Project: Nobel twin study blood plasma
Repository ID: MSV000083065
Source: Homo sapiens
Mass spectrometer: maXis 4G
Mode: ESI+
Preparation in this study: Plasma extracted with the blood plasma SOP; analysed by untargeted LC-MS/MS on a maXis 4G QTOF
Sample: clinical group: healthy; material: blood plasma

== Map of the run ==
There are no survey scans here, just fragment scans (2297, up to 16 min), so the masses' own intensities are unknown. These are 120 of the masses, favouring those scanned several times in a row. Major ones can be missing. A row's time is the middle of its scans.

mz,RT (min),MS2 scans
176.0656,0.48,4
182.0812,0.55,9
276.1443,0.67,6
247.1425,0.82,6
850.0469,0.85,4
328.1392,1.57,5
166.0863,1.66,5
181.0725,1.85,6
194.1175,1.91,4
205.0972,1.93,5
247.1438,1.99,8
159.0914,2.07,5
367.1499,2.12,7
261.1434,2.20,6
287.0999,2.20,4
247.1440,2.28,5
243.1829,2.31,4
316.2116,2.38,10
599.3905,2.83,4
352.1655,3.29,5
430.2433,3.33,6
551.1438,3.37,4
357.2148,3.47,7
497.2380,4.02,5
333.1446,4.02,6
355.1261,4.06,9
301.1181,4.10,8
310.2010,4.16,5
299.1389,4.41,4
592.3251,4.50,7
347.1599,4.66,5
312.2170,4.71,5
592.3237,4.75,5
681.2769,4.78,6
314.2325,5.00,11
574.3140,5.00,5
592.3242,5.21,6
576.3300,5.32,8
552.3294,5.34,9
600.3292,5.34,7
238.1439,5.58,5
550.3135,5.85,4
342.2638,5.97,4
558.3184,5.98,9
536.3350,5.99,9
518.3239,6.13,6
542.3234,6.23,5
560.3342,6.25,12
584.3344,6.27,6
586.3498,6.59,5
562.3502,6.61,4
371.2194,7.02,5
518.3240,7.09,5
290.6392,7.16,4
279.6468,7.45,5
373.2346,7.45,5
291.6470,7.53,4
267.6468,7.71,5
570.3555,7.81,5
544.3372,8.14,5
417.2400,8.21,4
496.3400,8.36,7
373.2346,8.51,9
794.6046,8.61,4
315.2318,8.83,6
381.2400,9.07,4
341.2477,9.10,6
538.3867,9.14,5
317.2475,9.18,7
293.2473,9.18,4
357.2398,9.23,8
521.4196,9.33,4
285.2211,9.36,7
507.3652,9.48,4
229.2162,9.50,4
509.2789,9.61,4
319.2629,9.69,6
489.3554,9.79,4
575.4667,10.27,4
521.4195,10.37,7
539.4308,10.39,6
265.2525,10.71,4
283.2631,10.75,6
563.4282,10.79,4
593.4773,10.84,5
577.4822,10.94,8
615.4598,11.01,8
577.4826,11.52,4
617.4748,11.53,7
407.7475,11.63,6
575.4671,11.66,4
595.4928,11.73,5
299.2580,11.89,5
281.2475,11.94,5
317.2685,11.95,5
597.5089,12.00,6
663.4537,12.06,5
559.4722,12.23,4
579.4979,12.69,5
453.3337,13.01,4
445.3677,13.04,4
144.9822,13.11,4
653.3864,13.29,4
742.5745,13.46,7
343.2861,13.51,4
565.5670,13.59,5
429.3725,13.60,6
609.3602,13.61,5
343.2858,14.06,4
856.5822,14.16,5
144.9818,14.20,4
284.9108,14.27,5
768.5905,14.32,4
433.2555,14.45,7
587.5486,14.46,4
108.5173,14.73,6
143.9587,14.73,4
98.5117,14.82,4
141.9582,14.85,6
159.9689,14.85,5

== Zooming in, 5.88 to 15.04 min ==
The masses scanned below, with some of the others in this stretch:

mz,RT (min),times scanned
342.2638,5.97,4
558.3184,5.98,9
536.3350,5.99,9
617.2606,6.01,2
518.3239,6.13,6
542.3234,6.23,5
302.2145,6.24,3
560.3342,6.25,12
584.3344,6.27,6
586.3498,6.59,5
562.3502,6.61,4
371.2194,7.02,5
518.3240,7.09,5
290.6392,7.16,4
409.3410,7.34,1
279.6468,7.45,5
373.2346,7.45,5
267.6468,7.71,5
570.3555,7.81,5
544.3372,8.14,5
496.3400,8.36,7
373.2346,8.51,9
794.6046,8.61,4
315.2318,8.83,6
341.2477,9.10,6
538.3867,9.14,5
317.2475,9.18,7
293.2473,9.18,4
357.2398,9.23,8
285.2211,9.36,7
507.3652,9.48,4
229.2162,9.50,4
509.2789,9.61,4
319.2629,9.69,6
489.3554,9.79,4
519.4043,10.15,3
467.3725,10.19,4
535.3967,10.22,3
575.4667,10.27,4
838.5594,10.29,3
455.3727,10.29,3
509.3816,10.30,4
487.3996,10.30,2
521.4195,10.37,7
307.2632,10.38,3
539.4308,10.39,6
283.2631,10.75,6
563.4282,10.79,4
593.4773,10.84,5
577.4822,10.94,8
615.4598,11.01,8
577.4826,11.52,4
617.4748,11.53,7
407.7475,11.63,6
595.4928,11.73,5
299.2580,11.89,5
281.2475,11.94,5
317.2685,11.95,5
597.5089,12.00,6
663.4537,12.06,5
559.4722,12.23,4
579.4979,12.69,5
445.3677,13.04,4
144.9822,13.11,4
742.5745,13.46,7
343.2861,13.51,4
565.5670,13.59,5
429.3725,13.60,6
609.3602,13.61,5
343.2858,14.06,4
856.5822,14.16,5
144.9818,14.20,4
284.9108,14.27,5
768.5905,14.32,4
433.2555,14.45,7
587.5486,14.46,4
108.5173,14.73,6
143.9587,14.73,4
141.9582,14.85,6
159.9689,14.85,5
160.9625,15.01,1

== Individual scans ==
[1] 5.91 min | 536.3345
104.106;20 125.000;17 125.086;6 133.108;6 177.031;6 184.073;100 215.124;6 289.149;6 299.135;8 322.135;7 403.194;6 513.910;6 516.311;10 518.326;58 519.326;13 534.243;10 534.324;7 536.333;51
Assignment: C26H51NO8P+; most likely C26H50NO8P as [M+H]+. No structure assigned. Estimated probability 0.95. Likely class: Glycerophospholipids.
Peak formulas, by exact mass: 104.106: C5H14NO+; 177.031: C6H10O4P+; 536.333: precursor

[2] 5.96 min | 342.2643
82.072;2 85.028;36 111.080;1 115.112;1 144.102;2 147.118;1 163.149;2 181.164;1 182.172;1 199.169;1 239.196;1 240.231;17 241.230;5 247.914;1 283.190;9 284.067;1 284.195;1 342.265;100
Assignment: CAR 12:1, C19H35NO4, [M+H]+; acylcarnitine by its class-specific fragments.
Peak formulas, by exact mass: 85.028: C4H5O2+; 144.102: C7H14NO2+ (C12H22O2 lost); 240.231: C15H30NO+ (C4H6O3 lost); 283.190: C16H27O4+ (C3H9N lost); 342.265: precursor

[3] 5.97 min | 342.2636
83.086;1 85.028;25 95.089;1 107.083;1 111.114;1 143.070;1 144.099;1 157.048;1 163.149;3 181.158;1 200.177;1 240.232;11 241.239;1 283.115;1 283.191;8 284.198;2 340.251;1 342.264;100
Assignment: Ion formula C19H36NO4+; adduct and structure open. Estimated probability 1.00. Likely class: Fatty Acyls.
Peak formulas, by exact mass: 85.028: C4H5O2+; 157.048: C7H9O4+ (C12H27N lost); 181.158: C12H21O+ (C7H15NO3 lost); 240.232: C15H30NO+ (C4H6O3 lost); 283.191: C16H27O4+ (C3H9N lost); 342.264: precursor

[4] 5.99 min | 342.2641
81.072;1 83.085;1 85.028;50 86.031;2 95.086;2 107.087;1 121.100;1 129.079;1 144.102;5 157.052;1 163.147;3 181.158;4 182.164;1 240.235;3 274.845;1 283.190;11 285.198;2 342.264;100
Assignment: [M+H]+ of CAR 12:1, C19H35NO4 (rule-based lipid annotation). The chain is known only by its carbons and double bonds.
Peak formulas, by exact mass: 85.028: C4H5O2+; 144.102: C7H14NO2+ (C12H22O2 lost); 163.147: C12H19+ (C7H17NO4 lost); 181.158: C12H21O+ (C7H15NO3 lost); 283.190: C16H27O4+ (C3H9N lost); 342.264: precursor

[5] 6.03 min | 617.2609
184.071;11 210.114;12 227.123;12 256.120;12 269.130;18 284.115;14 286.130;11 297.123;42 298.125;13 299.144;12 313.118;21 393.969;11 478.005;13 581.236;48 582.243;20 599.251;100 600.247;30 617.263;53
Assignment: Formula only (level 4): C30H36F3N6O3P, [M+H]+.
Peak formulas, by exact mass: 210.114: C9H13FN5+; 581.236: C30H34F2N5O3P+•; 582.243: C30H35F2N5O3P+ (H2FN lost); 617.263: precursor

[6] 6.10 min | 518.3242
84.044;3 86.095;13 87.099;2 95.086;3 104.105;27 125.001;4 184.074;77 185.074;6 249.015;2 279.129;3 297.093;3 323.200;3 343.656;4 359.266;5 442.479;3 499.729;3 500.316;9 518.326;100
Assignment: Lipid: LPC 18:3 (C26H48NO7P, [M+H]+). The chain is known only by its carbons and double bonds.

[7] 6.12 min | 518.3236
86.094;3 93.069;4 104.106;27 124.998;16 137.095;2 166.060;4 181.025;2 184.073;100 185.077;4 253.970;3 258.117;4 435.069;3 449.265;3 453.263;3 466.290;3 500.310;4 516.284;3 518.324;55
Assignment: Fragments are those of a lysophosphatidylcholine. Mass fits LPC 18:3, C26H48NO7P, as [M+H]+. Double-bond position and branching are not determined.
Peak formulas, by exact mass: 104.106: C5H14NO+; 518.324: precursor

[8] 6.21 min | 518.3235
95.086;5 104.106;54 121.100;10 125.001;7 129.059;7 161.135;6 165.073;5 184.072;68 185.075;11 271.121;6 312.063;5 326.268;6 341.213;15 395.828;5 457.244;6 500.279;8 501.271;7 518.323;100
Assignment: Fragments are those of a lysophosphatidylcholine. Mass fits LPC 18:3, C26H48NO7P, as [M+H]+. The chain is known only by its carbons and double bonds.
Peak formulas, by exact mass: 104.106: C5H14NO+; 121.100: C9H13+; 326.268: C19H36NO3+ (C7H13O4P lost); 518.323: precursor

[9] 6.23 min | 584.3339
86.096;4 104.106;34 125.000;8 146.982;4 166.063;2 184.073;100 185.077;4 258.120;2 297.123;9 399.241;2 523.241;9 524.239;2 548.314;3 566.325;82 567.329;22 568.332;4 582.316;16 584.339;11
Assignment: C30H51NO8P+; most likely C30H50NO8P as [M+H]+. No structure assigned. Estimated probability 0.94. Likely class: Glycerophospholipids.
Peak formulas, by exact mass: 86.096: C5H12N+; 104.106: C5H14NO+; 125.000: C2H6O4P+; 297.123: C15H22O4P+; 584.339: precursor

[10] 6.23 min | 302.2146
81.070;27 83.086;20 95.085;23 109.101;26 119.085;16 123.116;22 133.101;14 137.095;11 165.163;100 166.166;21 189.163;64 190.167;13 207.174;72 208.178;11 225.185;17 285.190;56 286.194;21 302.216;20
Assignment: Ion formula C16H32NO2S+; adduct and structure open. Estimated probability 0.97. Likely class: Fatty Acyls.
Peak formulas, by exact mass: 81.070: C6H9+; 83.086: C6H11+; 95.085: C7H11+; 109.101: C8H13+ (C8H19NO2S lost); 119.085: C9H11+; 123.116: C9H15+ (C7H17NO2S lost); 133.101: C10H13+; 137.095: C9H13O+; 165.163: C12H21+ (C4H11NO2S lost); 189.163: C14H21+; 207.174: C14H23O+; 225.185: C14H25O2+ (C2H7NS lost); 302.216: precursor

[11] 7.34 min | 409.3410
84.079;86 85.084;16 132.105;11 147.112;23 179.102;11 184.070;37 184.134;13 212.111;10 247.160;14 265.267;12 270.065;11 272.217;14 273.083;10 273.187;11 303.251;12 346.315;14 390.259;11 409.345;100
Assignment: Small ions: 147.112 C6H15N2O2+.

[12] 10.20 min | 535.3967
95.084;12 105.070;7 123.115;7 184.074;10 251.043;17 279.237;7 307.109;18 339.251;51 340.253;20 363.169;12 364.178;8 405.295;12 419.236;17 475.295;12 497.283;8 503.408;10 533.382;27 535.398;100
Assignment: Ion formula probably C30H56NaO6+.

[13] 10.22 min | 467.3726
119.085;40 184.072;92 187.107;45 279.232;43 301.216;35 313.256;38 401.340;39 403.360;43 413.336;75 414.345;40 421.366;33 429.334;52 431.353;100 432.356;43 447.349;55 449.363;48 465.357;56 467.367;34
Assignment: Neutral losses: CH2O2 to 421.366. Small ions: 119.085 C9H11+.

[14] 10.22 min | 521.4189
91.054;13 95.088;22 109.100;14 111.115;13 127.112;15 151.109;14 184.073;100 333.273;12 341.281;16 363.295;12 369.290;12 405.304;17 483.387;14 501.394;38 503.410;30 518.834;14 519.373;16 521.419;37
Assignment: Small ions: 91.054 C7H7+.

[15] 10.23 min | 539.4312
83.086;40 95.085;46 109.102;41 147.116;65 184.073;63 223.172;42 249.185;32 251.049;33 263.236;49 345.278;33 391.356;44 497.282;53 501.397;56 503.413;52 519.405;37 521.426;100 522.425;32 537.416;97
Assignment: Small ions: 147.116 C11H15+, 95.085 C7H11+, 83.086 C6H11+.

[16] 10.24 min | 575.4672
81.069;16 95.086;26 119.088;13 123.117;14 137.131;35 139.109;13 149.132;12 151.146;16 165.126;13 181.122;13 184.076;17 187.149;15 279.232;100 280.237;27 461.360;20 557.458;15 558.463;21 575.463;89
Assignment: Ion formula probably C36H63O5+.

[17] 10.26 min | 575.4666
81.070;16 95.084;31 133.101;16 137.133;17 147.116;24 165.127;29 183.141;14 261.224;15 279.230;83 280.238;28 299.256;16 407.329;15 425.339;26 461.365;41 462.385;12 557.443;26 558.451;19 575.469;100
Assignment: Ion formula probably C36H63O5+.

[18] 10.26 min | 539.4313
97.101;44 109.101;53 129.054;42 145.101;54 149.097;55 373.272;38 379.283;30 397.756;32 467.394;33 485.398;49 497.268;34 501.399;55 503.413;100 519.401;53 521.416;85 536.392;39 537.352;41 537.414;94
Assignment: Ion formula probably C32H59O6+. A better scan would help confirm this.

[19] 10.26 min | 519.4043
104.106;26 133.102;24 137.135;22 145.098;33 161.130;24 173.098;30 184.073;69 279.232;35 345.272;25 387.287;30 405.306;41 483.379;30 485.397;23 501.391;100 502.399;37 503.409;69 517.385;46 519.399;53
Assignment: Small ions: 104.106 C5H14NO+. Possible markers: 104.106 (choline).

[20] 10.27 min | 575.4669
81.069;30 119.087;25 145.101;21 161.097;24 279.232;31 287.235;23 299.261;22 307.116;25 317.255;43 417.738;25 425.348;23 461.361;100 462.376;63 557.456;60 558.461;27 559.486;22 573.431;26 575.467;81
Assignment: Ion formula probably C36H63O5+.

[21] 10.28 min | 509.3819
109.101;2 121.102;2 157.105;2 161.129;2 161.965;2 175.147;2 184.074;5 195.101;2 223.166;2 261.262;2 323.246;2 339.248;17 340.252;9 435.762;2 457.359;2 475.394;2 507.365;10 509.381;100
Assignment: Neutral losses: H2S to 475.394. Small ions: 109.101 C8H13+.

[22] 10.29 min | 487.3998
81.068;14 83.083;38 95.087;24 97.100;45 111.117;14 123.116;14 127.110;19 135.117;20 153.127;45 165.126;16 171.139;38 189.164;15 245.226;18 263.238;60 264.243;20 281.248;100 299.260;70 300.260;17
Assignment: C28H55O6+; most likely C28H54O6 as [M+H]+. No structure assigned.

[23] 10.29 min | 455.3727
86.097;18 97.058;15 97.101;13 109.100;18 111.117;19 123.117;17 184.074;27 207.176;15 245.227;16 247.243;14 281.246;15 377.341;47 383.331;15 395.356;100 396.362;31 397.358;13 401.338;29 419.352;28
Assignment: Small ions: 123.117 C9H15+, 97.101 C7H13+.

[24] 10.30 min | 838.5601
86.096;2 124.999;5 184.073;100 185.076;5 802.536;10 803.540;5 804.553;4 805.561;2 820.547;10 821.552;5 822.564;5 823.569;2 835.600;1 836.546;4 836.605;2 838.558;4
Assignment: C46H81NO10P+; most likely C46H80NO10P as [M+H]+. No structure assigned. Estimated probability 0.91. Likely class: Glycerophospholipids.
Peak formulas, by exact mass: 124.999: C2H6O4P+; 802.536: C46H77NO8P+ (2 H2O lost); 820.547: C46H79NO9P+ (H2O lost); 838.558: precursor

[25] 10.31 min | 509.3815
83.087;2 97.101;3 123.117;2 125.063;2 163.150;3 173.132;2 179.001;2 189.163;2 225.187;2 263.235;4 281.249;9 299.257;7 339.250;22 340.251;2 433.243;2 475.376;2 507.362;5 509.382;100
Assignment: Elutes with scan 22, and the two masses fit one molecule, C28H54O6, as [M+H]+ there and [M+Na]+ here. From this scan alone: Ion formula probably C30H53O6+. A better scan would help confirm this.

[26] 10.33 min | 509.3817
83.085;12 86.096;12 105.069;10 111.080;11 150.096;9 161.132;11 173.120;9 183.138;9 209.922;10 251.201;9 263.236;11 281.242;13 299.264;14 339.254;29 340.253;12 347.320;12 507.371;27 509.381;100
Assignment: Elutes with scan 22, and together they fit one molecule, C28H54O6, as [M+H]+ there and [M+Na]+ here. From this scan alone: Small ions: 161.132 C12H17+, 111.080 C7H11O+, 105.069 C8H9+, 86.096 C5H12N+, 83.085 C6H11+. Possible markers: 86.096 (leucine or isoleucine immonium).

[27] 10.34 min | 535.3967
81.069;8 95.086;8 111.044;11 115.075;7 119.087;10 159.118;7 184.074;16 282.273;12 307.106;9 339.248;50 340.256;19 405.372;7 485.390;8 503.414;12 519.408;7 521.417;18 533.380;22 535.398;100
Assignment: Small ions: 115.075 C6H11O2+, 111.044 C6H7O2+, 95.086 C7H11+, 81.069 C6H9+.

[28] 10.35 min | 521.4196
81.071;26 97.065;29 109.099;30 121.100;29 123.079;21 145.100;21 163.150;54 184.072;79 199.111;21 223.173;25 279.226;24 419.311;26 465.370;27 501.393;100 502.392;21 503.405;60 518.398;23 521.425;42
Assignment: Small ions: 97.065 C6H9O+.

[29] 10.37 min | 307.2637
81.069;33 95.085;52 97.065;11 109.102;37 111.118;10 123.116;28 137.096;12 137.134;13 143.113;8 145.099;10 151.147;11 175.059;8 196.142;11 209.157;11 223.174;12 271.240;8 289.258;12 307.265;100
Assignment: Small ions: 137.096 C9H13O+, 123.116 C9H15+, 97.065 C6H9O+, 95.085 C7H11+.

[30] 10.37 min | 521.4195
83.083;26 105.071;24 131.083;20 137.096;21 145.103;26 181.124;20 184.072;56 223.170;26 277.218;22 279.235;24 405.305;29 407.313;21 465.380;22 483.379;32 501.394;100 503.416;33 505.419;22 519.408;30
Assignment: Small ions: 137.096 C9H13O+.

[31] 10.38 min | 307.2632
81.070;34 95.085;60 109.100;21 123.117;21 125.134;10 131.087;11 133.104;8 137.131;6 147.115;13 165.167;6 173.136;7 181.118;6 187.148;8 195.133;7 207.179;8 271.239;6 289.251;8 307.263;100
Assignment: Tentatively the lipid FA 20:3 (C20H34O2, [M+H]+). Estimated probability 0.51.
Peak formulas, by exact mass: 81.070: C6H9+; 95.085: C7H11+; 123.117: C9H15+ (C11H20O2 lost); 289.251: C20H33O+ (H2O lost); 307.263: precursor

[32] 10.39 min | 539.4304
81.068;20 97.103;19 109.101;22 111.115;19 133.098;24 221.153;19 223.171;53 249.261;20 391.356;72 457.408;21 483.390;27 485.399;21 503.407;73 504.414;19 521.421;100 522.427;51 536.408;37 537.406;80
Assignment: Ion formula probably C32H59O6+. A better scan would help confirm this.

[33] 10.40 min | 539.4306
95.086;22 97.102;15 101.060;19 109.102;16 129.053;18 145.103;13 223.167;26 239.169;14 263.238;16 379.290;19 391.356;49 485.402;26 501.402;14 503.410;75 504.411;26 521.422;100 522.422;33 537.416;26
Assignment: Ion formula probably C32H59O6+.

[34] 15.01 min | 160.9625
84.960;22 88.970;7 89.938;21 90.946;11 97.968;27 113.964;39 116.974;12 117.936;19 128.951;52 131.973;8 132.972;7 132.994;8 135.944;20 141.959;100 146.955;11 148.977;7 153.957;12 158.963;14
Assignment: Likely inorganic or metal-containing ion. Estimated probability 0.80.

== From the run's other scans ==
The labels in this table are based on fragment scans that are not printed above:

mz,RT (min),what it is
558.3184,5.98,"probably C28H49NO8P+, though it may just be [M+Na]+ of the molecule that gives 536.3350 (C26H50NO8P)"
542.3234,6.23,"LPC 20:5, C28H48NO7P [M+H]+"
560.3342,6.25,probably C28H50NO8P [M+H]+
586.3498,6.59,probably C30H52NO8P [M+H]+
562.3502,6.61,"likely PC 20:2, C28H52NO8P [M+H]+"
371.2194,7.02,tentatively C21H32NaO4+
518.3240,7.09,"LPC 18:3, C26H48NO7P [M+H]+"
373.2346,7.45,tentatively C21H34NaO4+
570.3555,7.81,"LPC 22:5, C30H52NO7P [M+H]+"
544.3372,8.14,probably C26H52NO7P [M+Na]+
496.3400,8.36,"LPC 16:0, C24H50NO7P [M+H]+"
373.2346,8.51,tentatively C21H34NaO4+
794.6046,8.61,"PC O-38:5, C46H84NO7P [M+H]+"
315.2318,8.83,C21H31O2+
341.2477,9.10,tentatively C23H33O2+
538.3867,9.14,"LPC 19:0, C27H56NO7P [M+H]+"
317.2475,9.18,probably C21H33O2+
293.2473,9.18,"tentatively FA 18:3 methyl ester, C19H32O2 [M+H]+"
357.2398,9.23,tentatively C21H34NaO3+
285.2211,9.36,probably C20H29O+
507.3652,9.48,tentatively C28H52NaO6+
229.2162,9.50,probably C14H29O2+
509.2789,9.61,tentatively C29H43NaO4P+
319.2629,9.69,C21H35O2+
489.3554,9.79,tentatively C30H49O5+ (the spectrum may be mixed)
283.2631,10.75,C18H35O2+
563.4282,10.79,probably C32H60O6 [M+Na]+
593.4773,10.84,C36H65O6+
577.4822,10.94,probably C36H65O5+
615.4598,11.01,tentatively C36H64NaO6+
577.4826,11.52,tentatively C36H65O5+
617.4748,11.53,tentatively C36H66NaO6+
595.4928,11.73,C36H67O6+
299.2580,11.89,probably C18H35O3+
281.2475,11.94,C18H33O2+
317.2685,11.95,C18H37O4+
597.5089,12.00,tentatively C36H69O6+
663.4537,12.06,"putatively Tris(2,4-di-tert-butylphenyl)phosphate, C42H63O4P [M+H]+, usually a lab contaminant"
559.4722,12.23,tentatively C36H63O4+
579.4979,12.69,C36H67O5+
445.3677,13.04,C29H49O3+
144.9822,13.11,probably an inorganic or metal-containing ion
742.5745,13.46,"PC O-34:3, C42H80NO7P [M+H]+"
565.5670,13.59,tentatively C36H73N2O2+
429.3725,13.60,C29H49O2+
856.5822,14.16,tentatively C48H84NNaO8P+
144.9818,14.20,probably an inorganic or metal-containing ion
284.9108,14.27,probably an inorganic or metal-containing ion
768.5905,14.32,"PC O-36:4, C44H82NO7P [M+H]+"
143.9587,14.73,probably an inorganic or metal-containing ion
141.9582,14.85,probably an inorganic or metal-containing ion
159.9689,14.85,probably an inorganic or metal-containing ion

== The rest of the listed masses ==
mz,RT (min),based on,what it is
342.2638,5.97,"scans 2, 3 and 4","CAR 12:1, C19H35NO4 [M+H]+"
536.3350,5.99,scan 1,probably C26H50NO8P [M+H]+
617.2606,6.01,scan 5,probably C30H36F3N6O3P [M+H]+
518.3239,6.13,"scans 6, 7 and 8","LPC 18:3, C26H48NO7P [M+H]+"
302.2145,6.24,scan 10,C16H32NO2S+
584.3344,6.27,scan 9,probably C30H50NO8P [M+H]+
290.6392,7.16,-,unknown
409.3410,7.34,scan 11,unknown
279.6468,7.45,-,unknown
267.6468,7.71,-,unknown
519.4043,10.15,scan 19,unknown
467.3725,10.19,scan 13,unknown
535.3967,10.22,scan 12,tentatively C30H56NaO6+
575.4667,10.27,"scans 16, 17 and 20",tentatively C36H63O5+
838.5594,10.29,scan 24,probably C46H80NO10P [M+H]+
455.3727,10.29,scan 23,unknown
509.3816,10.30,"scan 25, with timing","tentatively C30H53O6+, though it may just be [M+Na]+ of the molecule that gives 487.3996 (C28H54O6)"
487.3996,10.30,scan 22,probably C28H54O6 [M+H]+
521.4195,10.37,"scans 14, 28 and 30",unknown
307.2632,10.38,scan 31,"tentatively FA 20:3, C20H34O2 [M+H]+"
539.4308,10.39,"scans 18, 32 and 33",tentatively C32H59O6+
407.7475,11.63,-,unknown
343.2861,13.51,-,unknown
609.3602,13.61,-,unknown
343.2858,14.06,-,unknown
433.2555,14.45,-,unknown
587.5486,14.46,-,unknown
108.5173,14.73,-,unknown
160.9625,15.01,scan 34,probably an inorganic or metal-containing ion